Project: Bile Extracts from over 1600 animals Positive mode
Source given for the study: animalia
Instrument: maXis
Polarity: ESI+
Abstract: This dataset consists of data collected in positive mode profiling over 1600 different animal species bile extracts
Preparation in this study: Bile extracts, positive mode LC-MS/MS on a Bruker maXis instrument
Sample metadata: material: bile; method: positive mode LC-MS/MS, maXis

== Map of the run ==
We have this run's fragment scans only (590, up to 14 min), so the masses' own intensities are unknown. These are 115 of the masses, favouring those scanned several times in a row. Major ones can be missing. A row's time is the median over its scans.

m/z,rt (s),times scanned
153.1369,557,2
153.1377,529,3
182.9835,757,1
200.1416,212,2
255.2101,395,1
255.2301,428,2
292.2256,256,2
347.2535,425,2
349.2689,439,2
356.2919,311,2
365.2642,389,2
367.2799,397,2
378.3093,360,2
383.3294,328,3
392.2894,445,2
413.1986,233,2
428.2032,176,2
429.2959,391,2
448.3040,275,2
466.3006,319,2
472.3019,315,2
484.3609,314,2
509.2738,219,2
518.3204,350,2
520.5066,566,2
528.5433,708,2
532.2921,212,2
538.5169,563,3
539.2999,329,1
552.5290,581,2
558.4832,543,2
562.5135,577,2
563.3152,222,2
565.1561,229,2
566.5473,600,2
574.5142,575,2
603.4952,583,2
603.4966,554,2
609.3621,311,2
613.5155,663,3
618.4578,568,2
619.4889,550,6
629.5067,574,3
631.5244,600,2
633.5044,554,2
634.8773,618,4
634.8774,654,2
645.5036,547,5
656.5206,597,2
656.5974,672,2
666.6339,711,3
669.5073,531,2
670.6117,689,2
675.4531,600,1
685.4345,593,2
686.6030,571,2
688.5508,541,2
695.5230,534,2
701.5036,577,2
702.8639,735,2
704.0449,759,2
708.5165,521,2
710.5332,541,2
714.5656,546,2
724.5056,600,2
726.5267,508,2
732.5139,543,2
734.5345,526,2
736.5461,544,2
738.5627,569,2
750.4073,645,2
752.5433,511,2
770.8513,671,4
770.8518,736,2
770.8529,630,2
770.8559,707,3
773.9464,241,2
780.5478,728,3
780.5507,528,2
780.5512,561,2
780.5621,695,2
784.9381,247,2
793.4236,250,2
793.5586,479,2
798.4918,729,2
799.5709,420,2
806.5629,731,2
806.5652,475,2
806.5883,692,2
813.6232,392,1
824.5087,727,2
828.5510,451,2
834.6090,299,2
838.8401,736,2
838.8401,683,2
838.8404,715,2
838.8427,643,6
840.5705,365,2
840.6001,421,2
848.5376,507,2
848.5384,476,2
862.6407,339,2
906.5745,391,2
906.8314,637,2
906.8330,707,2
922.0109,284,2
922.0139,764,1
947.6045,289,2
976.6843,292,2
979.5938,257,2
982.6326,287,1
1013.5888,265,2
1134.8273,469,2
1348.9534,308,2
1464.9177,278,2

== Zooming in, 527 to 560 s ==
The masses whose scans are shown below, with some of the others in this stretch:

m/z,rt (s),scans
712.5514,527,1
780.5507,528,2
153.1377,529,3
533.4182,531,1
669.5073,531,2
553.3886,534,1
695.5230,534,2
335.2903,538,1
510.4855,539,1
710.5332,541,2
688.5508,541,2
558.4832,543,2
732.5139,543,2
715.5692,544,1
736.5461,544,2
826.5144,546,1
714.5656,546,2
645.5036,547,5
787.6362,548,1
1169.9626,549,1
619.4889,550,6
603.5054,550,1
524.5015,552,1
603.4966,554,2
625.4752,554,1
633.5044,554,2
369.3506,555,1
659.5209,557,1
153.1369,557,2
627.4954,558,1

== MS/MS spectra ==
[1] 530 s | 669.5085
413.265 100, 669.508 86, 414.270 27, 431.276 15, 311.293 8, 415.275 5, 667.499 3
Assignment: Tentatively CCCCCCCCCCCCCCCC(=O)OC1CCC2(C)C(C1)CC(O)C1C2CC(O)C2(C)C(C(C)CCC(=O)O)CCC12 or a related isomer (C40H70O6, [M+Na]+). (p = 0.51). Class: Steroids and steroid derivatives.
Chance of each structure for C40H70O6 [M+Na]+:
0.41 CCCCCCCCCCCCCCCC(=O)OC1CCC2(C)C(C1)CC(O)C1C2CC(O)C2(C)C(C(C)CCC(=O)O)CCC12
0.59 none of these
Peak assignments:
311.293 C20H39O2+
413.265 C24H38NaO4+
669.508 C40H70NaO6+ (precursor)

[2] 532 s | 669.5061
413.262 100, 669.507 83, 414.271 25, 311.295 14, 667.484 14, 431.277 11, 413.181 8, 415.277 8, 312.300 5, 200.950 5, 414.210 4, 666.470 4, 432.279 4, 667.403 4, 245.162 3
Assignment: Likely formula C40H70O6 ([M+Na]+, ion C40H70NaO6+). (p = 0.76). Class: Steroids and steroid derivatives.
Chance of each structure for C40H70O6 [M+Na]+:
0.41 CCCCCCCCCCCCCCCC(=O)OC1CCC2(C)C(C1)CC(O)C1C2CC(O)C2(C)C(C(C)CCC(=O)O)CCC12
0.59 none of these
Peak assignments:
311.295 C20H39O2+
413.262 C24H38NaO4+
669.507 C40H70NaO6+ (precursor)

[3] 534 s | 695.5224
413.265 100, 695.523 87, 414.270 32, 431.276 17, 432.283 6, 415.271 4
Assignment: [M+Na]+ of C42H72O6; probably CCCCCCCCC=CCCCCCCCC(=O)OC1CCC2(C)C(C1)CC(O)C1C2CC(O)C2(C)C(C(C)CCC(=O)O)CCC12 or a near isomer. (p = 0.82). Class: Steroids and steroid derivatives.
Chance of each structure for C42H72O6 [M+Na]+:
0.47 CCCCCCCCC=CCCCCCCCC(=O)OC1CCC2(C)C(C1)CC(O)C1C2CC(O)C2(C)C(C(C)CCC(=O)O)CCC12
0.53 none of these

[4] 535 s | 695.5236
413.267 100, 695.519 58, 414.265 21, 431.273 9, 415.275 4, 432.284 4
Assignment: [M+Na]+ of C42H72O6; probably CCCCCCCCC=CCCCCCCCC(=O)OC1CCC2(C)C(C1)CC(O)C1C2CC(O)C2(C)C(C(C)CCC(=O)O)CCC12 or a near isomer. (p = 0.83). Class: Steroids and steroid derivatives.
Chance of each structure for C42H72O6 [M+Na]+:
0.47 CCCCCCCCC=CCCCCCCCC(=O)OC1CCC2(C)C(C1)CC(O)C1C2CC(O)C2(C)C(C(C)CCC(=O)O)CCC12
0.53 none of these

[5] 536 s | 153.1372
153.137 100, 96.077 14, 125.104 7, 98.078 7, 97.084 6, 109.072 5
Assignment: The ion is C9H17N2+.

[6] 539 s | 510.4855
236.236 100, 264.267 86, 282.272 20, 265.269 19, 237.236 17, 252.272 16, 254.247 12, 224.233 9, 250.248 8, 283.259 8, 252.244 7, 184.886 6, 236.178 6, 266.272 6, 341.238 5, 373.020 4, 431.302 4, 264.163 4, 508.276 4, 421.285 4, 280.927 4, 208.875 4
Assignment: A weak lead: Cer 32:1;O2, C32H63NO3, [M+H]+. A better scan would help confirm this. (p = 0.65).
Peak assignments:
224.233 C15H30N+
236.236 C16H30N+
254.247 C16H32NO+
264.267 C18H34N+
283.259 C18H35O2+

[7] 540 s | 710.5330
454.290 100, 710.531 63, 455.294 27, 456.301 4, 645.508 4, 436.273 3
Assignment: Tentatively CCCCCCCCCCCCCCCC(=O)OC1CCC2(C)C(CCC3C2CC(O)C2(C)C(C(C)CCC(=O)NCC(=O)O)CCC32)C1 or a related isomer (C42H73NO6, [M+Na]+). (p = 0.51).
Chance of each structure for C42H73NO6 [M+Na]+:
0.39 CCCCCCCCCCCCCCCC(=O)OC1CCC2(C)C(CCC3C2CC(O)C2(C)C(C(C)CCC(=O)NCC(=O)O)CCC32)C1
0.04 CCCCCCCCCCCCCCCC(=O)OC1CC2C(CCC3CC(O)CCC32C)C2CCC(C(C)CCC(=O)NCC(=O)O)C12C (in silico)
0.04 CCCCCCCCCCCCCCCC(=O)OC1CC2CC(O)CCC2(C)C2CCC3(C)C(C(C)CCC(=O)NCC(=O)O)CCC3C12 (in silico)
0.53 none of these
Peak assignments:
454.290 C26H41NNaO4+
456.301 C26H43NNaO4+
710.531 C42H73NNaO6+ (precursor)

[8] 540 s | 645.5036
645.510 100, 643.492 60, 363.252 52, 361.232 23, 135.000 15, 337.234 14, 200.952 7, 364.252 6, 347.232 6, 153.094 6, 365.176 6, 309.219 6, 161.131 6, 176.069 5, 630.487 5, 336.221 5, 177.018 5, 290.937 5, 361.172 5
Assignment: Tentative composition C38H70NaO6+. A better scan would help confirm this. (p = 0.74).
Peak assignments:
361.232 C20H34NaO4+
645.510 C38H70NaO6+ (precursor)

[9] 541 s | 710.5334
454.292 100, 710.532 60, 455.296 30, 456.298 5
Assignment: Likely formula C42H73NO6 ([M+Na]+, ion C42H73NNaO6+). (p = 0.86). Class: Steroids and steroid derivatives. A better scan would help confirm this.
Chance of each structure for C42H73NO6 [M+Na]+:
0.29 CCCCCCCCCCCCCCCC(=O)OC1CCC2(C)C(CCC3C2CC(O)C2(C)C(C(C)CCC(=O)NCC(=O)O)CCC32)C1
0.08 CCCCCCCCCCCCCCCC(=O)OC1CCC2(C)C(C1)CC(O)C1C2CCC2(C)C(C(C)CCC(=O)NCC(=O)O)CCC12 (in silico)
0.03 CCCCCCCCCCCCCCCC(=O)OC1CC2CC(O)CCC2(C)C2CCC3(C)C(C(C)CCC(=O)NCC(=O)O)CCC3C12 (in silico)
0.60 none of these
Peak assignments:
454.292 C26H41NNaO4+
710.532 C42H73NNaO6+ (precursor)

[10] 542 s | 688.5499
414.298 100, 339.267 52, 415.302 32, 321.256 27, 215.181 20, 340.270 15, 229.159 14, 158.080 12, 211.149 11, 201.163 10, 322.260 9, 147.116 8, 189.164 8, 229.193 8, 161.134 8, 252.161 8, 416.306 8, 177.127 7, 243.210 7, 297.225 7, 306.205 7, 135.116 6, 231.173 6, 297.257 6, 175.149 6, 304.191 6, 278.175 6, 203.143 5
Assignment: Appears at about the same time as scan 7, and together they fit one molecule, C42H73NO6, as [M+Na]+ there and [M+H]+ here. Tentatively CCCCCCCCCCCCCCCC(=O)OC1CCC2(C)C(CCC3C2CC(O)C2(C)C(C(C)CCC(=O)NCC(=O)O)CCC32)C1 or a related isomer (C42H73NO6, [M+H]+). (p = 0.59). Class: Steroids and steroid derivatives.
Peak assignments:
135.116 C10H15+
147.116 C11H15+
158.080 C7H12NO3+
175.149 C13H19+
177.127 C12H17O+
189.164 C14H21+
201.163 C15H21+
203.143 C14H19O+
211.149 C16H19+
229.159 C16H21O+
229.193 C17H25+
231.173 C16H23O+
243.210 C18H27+
252.161 C14H22NO3+
278.175 C16H24NO3+
297.257 C22H33+
304.191 C18H26NO3+
306.205 C18H28NO3+
321.256 C24H33+
339.267 C24H35O+
414.298 C26H40NO3+

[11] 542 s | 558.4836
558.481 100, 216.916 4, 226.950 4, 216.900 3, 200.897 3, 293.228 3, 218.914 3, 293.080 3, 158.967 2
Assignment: Tentative composition C36H64NO3+. A better scan would help confirm this.

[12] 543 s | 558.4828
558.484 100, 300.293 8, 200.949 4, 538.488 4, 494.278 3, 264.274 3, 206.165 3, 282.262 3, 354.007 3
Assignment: Tentative composition C36H64NO3+. A better scan would help confirm this.

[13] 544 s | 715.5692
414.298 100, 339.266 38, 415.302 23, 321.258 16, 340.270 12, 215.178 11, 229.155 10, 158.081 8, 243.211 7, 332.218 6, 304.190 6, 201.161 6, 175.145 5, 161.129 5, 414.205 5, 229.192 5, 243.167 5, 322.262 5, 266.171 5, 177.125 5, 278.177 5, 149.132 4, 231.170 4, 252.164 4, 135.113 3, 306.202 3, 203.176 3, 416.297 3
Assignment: Likely formula C44H75NO6 ([M+H]+, ion C44H76NO6+). (p = 0.81) Class: Steroids and steroid derivatives. The selected precursor is its M+1 isotope peak.

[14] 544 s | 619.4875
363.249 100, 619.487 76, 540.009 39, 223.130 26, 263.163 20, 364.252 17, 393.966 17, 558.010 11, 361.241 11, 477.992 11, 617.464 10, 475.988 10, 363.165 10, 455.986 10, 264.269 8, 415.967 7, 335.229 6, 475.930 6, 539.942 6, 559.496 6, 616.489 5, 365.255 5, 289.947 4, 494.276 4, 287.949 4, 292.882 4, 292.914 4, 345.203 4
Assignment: Tentative composition C38H67O6+. A better scan would help confirm this. (p = 0.62).
Chance of each structure for C38H66O6 [M+H]+:
0.22 (5-hexadecanoyloxy-4-oxopyran-2-yl)methyl hexadecanoate, CCCCCCCCCCCCCCCC(=O)OCc1cc(=O)c(OC(=O)CCCCCCCCCCCCCCC)co1
0.78 none of these
Peak assignments:
223.130 C13H19O3+
263.163 C16H23O3+
363.249 C22H35O4+
619.487 C38H67O6+ (precursor)

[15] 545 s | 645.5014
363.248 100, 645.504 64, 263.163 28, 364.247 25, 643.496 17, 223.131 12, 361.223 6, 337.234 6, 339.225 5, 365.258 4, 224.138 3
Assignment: Tentative composition C38H70NaO6+. (p = 0.76)

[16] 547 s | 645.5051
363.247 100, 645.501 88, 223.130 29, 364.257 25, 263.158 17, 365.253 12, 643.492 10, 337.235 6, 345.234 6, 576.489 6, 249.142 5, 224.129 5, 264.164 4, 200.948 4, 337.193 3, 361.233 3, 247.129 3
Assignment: Tentative composition C38H70NaO6+. (p = 0.76).
Peak assignments:
249.142 C13H22NaO3+
263.158 C14H24NaO3+
645.501 C38H70NaO6+ (precursor)

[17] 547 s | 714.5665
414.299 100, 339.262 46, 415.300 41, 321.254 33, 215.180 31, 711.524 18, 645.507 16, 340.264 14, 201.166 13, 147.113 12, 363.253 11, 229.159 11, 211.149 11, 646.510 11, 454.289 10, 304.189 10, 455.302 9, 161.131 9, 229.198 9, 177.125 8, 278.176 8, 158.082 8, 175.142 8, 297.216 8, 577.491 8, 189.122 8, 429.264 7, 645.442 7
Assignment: Likely formula C44H75NO6 ([M+H]+, ion C44H76NO6+). (p = 0.89). Class: Steroids and steroid derivatives.
Chance of each structure for C44H75NO6 [M+H]+:
0.14 CCCCCCCCC=CCCCCCCCC(=O)OC1CCC2(C)C(CCC3C2CC(O)C2(C)C(C(C)CCC(=O)NCC(=O)O)CCC32)C1 (in silico)
0.86 none of these
Peak assignments:
161.131 C12H17+
177.125 C12H17O+
211.149 C16H19+
215.180 C16H23+
229.159 C16H21O+
278.176 C16H24NO3+
297.216 C21H29O+
304.189 C18H26NO3+
321.254 C24H33+
363.253 C22H35O4+
414.299 C26H40NO3+
429.264 C26H37O5+
577.491 C40H65O2+ loss of C4H11NO4
645.507 C40H69O6+ loss of C4H7N
646.510 C43H68NO3+

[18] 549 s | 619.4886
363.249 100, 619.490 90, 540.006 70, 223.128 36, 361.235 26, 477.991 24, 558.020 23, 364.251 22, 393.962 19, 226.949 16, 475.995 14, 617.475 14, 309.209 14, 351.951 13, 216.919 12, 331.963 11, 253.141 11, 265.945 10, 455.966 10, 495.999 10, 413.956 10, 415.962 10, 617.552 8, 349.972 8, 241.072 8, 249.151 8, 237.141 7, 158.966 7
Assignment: Tentative composition C38H67O6+. A better scan would help confirm this. Much of the strong signal is not assigned to this ion.

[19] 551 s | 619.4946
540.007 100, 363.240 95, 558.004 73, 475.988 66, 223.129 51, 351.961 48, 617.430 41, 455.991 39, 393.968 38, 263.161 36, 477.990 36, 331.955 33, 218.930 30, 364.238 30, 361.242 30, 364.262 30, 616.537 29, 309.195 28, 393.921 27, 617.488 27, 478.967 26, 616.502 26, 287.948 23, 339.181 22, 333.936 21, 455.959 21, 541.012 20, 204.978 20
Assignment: Tentative composition C38H67O6+. A better scan would help confirm this. Much of the strong signal is not assigned to this ion.

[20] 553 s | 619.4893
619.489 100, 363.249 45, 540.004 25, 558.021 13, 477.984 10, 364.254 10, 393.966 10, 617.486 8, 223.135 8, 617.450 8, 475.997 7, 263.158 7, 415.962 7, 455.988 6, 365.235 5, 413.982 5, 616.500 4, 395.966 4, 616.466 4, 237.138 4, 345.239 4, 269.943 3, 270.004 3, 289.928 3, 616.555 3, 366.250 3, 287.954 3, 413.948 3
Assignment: Tentative composition C38H67O6+.

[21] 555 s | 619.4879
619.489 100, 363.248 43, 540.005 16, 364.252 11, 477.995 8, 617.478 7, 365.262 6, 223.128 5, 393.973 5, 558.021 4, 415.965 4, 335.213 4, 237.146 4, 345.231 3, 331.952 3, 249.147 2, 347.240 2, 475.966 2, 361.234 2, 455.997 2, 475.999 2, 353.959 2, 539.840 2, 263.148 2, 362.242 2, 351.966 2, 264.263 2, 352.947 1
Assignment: Tentative composition C38H67O6+. A better scan would help confirm this.

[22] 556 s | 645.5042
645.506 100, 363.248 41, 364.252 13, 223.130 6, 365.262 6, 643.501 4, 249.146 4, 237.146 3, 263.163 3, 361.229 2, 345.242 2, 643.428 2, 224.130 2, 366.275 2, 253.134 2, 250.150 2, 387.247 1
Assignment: Tentative composition C38H70NaO6+. (p = 0.76).
Peak assignments:
345.242 C22H33O3+
361.229 C20H34NaO4+
365.262 C20H38NaO4+
645.506 C38H70NaO6+ (precursor)

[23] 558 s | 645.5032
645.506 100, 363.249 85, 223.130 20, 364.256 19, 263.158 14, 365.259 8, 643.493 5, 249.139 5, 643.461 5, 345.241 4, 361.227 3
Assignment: Tentative composition C38H70NaO6+. (p = 0.76).
Peak assignments:
263.158 C14H24NaO3+
645.506 C38H70NaO6+ (precursor)

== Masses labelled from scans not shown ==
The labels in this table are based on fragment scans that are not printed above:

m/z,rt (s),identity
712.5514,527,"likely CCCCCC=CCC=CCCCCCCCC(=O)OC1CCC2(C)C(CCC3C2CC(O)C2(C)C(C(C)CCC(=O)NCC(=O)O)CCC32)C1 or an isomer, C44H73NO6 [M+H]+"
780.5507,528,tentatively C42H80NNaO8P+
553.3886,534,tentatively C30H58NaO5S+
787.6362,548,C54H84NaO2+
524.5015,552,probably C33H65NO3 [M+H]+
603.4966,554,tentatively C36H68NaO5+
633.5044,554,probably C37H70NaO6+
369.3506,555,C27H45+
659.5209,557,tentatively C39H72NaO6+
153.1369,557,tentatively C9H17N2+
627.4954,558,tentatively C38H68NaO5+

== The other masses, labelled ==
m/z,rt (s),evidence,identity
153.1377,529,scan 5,probably C9H17N2+
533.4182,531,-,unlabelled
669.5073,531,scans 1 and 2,"tentatively CCCCCCCCCCCCCCCC(=O)OC1CCC2(C)C(C1)CC(O)C1C2CC(O)C2(C)C(C(C)CCC(=O)O)CCC12 or an isomer, C40H70O6 [M+Na]+"
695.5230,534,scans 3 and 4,"likely CCCCCCCCC=CCCCCCCCC(=O)OC1CCC2(C)C(C1)CC(O)C1C2CC(O)C2(C)C(C(C)CCC(=O)O)CCC12 or an isomer, C42H72O6 [M+Na]+"
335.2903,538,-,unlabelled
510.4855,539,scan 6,"tentatively Cer 32:1;O2, C32H63NO3 [M+H]+"
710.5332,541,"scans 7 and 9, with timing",probably [M+Na]+ of the molecule that gives 688.5508 (C42H73NO6)
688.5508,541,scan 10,"tentatively CCCCCCCCCCCCCCCC(=O)OC1CCC2(C)C(CCC3C2CC(O)C2(C)C(C(C)CCC(=O)NCC(=O)O)CCC32)C1 or an isomer, C42H73NO6 [M+H]+"
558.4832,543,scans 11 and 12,tentatively C36H64NO3+
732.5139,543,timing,probably [M+2Na-H]+ of the molecule that gives 688.5508 (C42H73NO6)
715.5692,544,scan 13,perhaps an isotope peak of C44H76NO6+
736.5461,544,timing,probably [M+Na]+ of the molecule that gives 714.5656 (C44H75NO6)
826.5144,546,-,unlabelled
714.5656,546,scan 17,probably C44H75NO6 [M+H]+
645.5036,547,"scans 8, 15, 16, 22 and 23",tentatively C38H70NaO6+
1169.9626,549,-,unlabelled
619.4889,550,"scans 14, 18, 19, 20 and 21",tentatively C38H67O6+
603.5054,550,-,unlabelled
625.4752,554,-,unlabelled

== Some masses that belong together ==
- At 541 s, 3 masses probably come from one molecule, tentatively CCCCCCCCCCCCCCCC(=O)OC1CCC2(C)C(CCC3C2CC(O)C2(C)C(C(C)CCC(=O)NCC(=O)O)CCC32)C1 or an isomer (C42H73NO6): 688.5508 [M+H]+, 710.5332 [M+Na]+ and 732.5139 [M+2Na-H]+.
- At 546 s, 2 masses probably come from one molecule, C44H75NO6: 714.5656 [M+H]+ and 736.5461 [M+Na]+.